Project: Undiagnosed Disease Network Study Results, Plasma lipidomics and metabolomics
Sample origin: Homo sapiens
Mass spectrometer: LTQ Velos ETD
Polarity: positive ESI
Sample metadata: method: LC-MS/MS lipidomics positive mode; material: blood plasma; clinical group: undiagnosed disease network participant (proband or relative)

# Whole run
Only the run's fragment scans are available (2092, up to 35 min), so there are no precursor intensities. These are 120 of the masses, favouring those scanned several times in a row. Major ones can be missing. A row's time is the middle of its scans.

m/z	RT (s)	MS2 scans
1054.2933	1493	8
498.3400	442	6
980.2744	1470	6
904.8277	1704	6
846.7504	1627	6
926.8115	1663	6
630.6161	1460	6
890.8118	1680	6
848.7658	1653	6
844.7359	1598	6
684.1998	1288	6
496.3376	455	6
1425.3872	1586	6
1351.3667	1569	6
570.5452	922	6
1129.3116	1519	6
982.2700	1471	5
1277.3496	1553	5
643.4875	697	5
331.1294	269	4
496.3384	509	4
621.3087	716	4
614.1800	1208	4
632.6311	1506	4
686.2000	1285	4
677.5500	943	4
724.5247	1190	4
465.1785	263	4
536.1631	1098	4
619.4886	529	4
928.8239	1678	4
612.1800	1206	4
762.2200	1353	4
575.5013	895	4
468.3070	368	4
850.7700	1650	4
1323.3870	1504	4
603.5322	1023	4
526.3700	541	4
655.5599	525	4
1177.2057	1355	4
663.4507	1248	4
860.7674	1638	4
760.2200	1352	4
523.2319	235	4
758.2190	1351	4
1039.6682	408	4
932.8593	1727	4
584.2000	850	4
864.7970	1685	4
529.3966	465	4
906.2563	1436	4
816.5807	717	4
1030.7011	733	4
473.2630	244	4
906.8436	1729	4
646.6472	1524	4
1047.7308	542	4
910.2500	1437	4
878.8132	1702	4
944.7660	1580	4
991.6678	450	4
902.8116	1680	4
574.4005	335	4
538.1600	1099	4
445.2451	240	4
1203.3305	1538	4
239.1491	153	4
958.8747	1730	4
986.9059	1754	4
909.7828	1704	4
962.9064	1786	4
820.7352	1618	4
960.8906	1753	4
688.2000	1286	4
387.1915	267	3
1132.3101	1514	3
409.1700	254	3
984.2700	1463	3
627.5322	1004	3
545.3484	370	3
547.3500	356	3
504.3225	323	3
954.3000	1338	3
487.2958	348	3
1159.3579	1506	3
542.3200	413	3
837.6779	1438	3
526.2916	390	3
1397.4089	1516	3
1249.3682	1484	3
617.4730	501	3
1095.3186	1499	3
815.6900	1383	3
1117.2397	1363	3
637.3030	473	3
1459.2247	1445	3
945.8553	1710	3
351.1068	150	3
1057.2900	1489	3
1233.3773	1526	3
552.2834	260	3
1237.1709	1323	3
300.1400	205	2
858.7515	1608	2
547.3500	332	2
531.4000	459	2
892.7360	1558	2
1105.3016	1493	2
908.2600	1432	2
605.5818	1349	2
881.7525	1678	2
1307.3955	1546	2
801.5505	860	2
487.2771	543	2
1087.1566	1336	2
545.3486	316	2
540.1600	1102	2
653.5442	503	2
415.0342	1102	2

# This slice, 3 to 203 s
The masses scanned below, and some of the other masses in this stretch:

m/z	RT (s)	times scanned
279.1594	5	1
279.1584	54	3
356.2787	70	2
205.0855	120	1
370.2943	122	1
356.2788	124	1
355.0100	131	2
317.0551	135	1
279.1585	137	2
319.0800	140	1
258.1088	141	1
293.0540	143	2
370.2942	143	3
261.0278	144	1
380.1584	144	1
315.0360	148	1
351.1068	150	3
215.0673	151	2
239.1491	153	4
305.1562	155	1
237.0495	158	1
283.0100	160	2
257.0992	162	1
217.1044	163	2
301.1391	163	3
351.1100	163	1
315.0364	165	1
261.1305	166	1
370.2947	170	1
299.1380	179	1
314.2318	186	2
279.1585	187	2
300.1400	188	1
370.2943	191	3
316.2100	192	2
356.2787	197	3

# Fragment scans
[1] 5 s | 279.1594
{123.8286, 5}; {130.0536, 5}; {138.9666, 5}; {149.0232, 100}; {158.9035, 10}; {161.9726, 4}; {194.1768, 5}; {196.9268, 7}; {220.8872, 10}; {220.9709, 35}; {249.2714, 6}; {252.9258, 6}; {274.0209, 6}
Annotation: C16H23O4+; most likely C16H22O4 as [M+H]+. No structure assigned. Class: Benzene and substituted derivatives. This scan alone may not settle the call.
Peak assignments: 149.0232: C8H5O3+

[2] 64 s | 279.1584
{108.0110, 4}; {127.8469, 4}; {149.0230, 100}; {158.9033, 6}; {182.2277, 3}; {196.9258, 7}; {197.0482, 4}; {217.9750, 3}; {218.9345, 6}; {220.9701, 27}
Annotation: C16H23O4+; most likely C16H22O4 as [M+H]+. No structure assigned. Class: Benzene and substituted derivatives.
Peak assignments: 149.0230: C8H5O3+

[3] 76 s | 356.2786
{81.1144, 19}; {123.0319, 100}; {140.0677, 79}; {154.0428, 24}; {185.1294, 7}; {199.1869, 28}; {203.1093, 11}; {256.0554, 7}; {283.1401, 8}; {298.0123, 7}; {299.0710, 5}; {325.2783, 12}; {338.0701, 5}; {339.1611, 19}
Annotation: Ion formula probably C20H38NO4+. This scan alone may not settle the call.

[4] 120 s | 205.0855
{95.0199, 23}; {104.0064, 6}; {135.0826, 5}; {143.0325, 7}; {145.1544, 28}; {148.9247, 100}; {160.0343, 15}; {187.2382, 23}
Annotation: Ion formula probably C12H13O3+. This scan alone may not settle the call. Some main peaks are unassigned, so the spectrum may be mixed.

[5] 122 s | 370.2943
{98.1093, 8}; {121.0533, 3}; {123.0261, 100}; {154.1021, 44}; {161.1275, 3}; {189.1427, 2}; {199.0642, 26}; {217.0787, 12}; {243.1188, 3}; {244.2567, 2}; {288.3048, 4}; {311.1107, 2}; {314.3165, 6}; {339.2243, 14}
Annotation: Ion formula probably C21H40NO4+. This scan alone may not settle the call. Some main peaks are unassigned, so the spectrum may be mixed.

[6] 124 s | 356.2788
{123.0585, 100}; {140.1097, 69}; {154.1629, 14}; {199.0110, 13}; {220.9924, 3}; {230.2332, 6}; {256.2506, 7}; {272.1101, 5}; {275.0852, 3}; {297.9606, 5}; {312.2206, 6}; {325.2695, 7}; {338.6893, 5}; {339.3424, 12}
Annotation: Ion formula probably C20H38NO4+. Some main peaks are unassigned, so the spectrum may be mixed.

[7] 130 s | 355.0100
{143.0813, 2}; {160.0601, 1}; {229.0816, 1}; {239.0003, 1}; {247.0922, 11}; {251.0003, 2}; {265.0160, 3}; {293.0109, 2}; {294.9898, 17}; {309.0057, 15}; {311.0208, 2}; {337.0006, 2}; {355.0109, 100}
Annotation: Precursor loses CO2 to 311.0208, CH2O2 to 309.0057, C2H4O2 to 294.9898. Formula: undetermined. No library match.

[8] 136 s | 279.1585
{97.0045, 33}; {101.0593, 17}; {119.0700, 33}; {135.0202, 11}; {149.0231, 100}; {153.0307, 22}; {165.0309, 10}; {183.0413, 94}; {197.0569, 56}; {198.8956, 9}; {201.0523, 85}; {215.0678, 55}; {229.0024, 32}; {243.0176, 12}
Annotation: Ion formula probably C16H23O4+. This scan alone may not settle the call. Some main peaks are unassigned, so the spectrum may be mixed.

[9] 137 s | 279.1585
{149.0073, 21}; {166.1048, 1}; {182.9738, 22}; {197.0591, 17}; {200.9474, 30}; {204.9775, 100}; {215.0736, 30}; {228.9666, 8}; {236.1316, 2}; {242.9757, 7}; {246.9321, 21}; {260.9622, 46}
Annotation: Ion formula probably C16H23O4+. This scan alone may not settle the call. Some main peaks are unassigned, so the spectrum may be mixed.

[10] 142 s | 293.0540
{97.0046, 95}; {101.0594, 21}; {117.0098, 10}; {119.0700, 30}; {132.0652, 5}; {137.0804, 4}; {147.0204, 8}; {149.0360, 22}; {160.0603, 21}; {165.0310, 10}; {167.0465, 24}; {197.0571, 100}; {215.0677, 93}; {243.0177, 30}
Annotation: Likely inorganic or metal-containing ion. This scan alone may not settle the call.

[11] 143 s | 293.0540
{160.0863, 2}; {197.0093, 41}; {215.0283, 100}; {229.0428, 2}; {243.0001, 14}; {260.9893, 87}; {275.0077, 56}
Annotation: Likely inorganic or metal-containing ion. This scan alone may not settle the call.

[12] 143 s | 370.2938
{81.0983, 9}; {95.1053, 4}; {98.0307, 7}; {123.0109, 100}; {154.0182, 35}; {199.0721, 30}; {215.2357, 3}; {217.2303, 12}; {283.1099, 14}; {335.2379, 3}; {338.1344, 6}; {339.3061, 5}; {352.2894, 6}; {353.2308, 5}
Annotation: Ion formula probably C21H40NO4+. Some main peaks are unassigned, so the spectrum may be mixed.

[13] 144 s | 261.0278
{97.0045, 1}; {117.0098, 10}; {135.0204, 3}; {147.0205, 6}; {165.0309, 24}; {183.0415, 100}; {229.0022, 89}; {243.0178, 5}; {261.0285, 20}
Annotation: Likely metal adduct ion.

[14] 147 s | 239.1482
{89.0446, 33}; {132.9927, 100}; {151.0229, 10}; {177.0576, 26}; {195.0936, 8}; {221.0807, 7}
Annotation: Ion formula C10H23O6+; adduct and structure open. This scan alone may not settle the call. Some main peaks are unassigned, so the spectrum may be mixed.

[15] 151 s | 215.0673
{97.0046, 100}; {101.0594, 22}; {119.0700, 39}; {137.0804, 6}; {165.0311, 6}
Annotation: Ion formula probably C6H16O6P+. Class: Organic phosphonic acids and derivatives.
Peak assignments: 97.0046: CH6O3P+; 101.0594: C5H9O2+; 119.0700: C5H11O3+; 165.0311: C5H10O4P+

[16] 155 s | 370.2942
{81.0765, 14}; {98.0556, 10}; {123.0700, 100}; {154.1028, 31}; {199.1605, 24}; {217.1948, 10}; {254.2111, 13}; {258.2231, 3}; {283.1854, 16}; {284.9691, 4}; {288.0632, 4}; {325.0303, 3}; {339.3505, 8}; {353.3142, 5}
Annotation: Ion formula probably C21H40NO4+. This scan alone may not settle the call. Some main peaks are unassigned, so the spectrum may be mixed.

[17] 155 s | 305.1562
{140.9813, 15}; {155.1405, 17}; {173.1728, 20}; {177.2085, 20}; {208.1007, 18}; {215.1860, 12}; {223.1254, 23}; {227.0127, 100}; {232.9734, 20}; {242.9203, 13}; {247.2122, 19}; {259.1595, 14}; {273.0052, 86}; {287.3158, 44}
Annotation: Ion formula C12H26NaO7+; adduct and structure open. This ion alone may not settle the call. Some main peaks are unassigned, so the spectrum may be mixed.

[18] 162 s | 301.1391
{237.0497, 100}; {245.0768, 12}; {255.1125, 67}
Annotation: Ion formula probably C16H22NaO4+.

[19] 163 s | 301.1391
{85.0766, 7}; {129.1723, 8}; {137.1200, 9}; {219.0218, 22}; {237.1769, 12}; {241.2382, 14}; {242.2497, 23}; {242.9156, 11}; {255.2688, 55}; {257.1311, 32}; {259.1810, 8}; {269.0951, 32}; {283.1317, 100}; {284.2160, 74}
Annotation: Ion formula probably C16H22NaO4+. This scan alone may not settle the call. Some main peaks are unassigned, so the spectrum may be mixed.

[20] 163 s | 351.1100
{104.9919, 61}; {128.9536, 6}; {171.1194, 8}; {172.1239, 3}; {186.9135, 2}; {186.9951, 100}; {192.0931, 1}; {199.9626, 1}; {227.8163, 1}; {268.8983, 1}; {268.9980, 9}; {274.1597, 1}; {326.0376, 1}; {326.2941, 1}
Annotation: Candidate ion formulas, none certain: C15H19N4O4S+ 0.15. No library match.

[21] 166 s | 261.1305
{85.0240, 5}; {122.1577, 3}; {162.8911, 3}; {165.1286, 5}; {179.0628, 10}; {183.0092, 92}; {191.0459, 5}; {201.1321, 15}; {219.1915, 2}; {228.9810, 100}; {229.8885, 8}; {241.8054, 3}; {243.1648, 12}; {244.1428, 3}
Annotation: Ion formula C10H22NaO6+; adduct and structure open. This ion alone may not settle the call. Some main peaks are unassigned, so the spectrum may be mixed.

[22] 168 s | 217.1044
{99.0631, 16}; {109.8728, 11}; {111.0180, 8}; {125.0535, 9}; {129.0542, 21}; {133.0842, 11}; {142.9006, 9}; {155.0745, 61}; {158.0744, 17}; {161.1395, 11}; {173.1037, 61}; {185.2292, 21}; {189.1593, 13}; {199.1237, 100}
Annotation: Formula: undetermined. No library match.

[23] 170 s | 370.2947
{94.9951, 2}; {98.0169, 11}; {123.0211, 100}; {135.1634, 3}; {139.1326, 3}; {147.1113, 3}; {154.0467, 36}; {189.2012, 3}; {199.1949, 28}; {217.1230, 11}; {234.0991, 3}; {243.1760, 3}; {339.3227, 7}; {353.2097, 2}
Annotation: Ion formula probably C21H40NO4+. This scan alone may not settle the call. Some main peaks are unassigned, so the spectrum may be mixed.

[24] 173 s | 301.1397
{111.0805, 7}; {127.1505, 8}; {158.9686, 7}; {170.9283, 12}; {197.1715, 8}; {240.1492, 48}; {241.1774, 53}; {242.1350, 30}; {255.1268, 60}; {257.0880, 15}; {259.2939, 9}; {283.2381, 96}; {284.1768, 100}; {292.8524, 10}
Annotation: Ion formula C16H22NaO4+; adduct and structure open. This ion alone may not settle the call. Some main peaks are unassigned, so the spectrum may be mixed.

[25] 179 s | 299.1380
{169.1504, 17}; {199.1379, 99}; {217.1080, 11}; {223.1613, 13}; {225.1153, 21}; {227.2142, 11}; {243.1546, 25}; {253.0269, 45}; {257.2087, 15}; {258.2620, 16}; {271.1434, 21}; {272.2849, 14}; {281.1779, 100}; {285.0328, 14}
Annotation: Precursor loses CO to 271.1434. Formula: undetermined. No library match.

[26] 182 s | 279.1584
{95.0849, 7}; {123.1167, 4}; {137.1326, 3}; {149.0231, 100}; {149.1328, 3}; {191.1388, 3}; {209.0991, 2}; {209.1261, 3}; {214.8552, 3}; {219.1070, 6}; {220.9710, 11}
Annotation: Tentatively Dibutyl phthalate, CCCCOC(=O)c1ccccc1C(=O)OCCCC or a related isomer (C16H22O4, [M+H]+). Class: Benzene and substituted derivatives.
Peak assignments: 95.0849: C7H11+; 149.0231: C8H5O3+

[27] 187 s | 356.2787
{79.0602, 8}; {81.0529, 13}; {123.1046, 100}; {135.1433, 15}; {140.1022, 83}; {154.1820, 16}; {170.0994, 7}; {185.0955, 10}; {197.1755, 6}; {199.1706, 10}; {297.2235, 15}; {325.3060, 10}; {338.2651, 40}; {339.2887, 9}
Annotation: Ion formula probably C20H38NO4+.

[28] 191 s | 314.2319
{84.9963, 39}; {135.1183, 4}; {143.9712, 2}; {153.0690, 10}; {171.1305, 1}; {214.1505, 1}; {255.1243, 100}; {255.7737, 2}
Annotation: Ion formula probably C17H32NO4+. This scan alone may not settle the call. Some main peaks are unassigned, so the spectrum may be mixed.

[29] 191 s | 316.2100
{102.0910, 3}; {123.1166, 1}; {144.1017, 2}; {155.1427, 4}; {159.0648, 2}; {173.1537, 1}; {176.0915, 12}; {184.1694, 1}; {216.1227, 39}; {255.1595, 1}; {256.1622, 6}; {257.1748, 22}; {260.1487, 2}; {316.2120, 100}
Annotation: C16H30NO5+; most likely C16H29NO5 as [M+H]+. No structure assigned.
Peak assignments: 102.0910: C5H12NO+; 144.1017: C7H14NO2+; 155.1427: C10H19O+; 159.0648: C7H11O4+; 176.0915: C7H14NO4+; 216.1227: C10H18NO4+; 257.1748: C14H25O4+; 260.1487: C12H22NO5+; 316.2120: C16H30NO5+ precursor
Candidates for C16H29NO5 [M+H]+, with the chance of each: COC(=O)CCC(=O)OCCN1C(C)(C)CC(O)CC1(C)C: 37%; C=C(CC(=O)OC)OOCCN1C(C)(C)CC(O)CC1(C)C: 17%; something else: 46%

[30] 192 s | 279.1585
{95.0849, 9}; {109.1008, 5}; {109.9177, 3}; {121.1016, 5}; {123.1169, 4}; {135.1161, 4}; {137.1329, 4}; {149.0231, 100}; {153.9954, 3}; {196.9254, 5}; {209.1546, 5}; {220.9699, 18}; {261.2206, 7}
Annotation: C16H23O4+; most likely C16H22O4 as [M+H]+. No structure assigned. Class: Benzene and substituted derivatives.
Peak assignments: 95.0849: C7H11+; 109.1008: C8H13+; 121.1016: C9H13+; 135.1161: C10H15+; 149.0231: C8H5O3+

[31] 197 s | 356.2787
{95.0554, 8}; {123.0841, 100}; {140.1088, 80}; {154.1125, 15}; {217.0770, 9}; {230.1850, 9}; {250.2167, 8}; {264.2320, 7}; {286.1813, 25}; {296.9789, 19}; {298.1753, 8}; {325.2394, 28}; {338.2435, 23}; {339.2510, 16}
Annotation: Ion formula probably C20H38NO4+. Some main peaks are unassigned, so the spectrum may be mixed.

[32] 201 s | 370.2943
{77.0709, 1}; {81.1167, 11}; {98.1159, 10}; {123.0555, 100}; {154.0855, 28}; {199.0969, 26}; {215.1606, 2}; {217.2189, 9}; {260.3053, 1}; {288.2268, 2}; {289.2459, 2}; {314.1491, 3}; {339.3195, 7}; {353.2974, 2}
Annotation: Ion formula probably C21H40NO4+. This scan alone may not settle the call.

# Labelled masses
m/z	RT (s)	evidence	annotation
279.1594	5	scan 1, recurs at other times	probably C16H22O4 [M+H]+ (perhaps background, or a peak's tail)
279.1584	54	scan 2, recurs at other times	probably C16H22O4 [M+H]+ (perhaps background, or a peak's tail)
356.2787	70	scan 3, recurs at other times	tentatively C20H38NO4+ (perhaps background, or a peak's tail)
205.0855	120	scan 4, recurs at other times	tentatively C12H13O3+ (the spectrum may be mixed) (perhaps background, or a peak's tail)
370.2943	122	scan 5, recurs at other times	tentatively C21H40NO4+ (the spectrum may be mixed) (perhaps background, or a peak's tail)
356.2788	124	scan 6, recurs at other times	tentatively C20H38NO4+ (the spectrum may be mixed) (perhaps background, or a peak's tail)
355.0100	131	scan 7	not assigned
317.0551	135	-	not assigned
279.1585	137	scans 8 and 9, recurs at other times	tentatively C16H23O4+ (the spectrum may be mixed) (perhaps background, or a peak's tail)
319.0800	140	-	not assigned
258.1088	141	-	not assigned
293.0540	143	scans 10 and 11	probably an inorganic or metal-containing ion
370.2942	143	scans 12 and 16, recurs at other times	tentatively C21H40NO4+ (the spectrum may be mixed) (perhaps background, or a peak's tail)
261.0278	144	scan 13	probably a metal adduct ion
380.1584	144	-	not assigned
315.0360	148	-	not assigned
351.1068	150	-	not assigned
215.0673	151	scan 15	tentatively C6H16O6P+
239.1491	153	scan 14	probably C10H23O6+ (the spectrum may be mixed)
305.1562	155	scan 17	probably C12H26NaO7+ (the spectrum may be mixed)
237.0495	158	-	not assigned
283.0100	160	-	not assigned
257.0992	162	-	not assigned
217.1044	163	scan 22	not assigned
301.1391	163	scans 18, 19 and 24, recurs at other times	tentatively C16H22NaO4+ (perhaps background, or a peak's tail)
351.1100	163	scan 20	not assigned
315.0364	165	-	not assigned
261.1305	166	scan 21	probably C10H22NaO6+ (the spectrum may be mixed)
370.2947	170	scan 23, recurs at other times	tentatively C21H40NO4+ (the spectrum may be mixed) (perhaps background, or a peak's tail)
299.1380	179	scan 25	not assigned
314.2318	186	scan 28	tentatively C17H32NO4+ (the spectrum may be mixed)
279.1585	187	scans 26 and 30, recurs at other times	tentatively Dibutyl phthalate or an isomer, C16H22O4 [M+H]+, usually a lab contaminant (perhaps background, or a peak's tail)
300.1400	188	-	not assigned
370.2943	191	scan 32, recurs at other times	tentatively C21H40NO4+ (perhaps background, or a peak's tail)
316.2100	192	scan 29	probably C16H29NO5 [M+H]+
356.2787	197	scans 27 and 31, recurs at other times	tentatively C20H38NO4+ (perhaps background, or a peak's tail)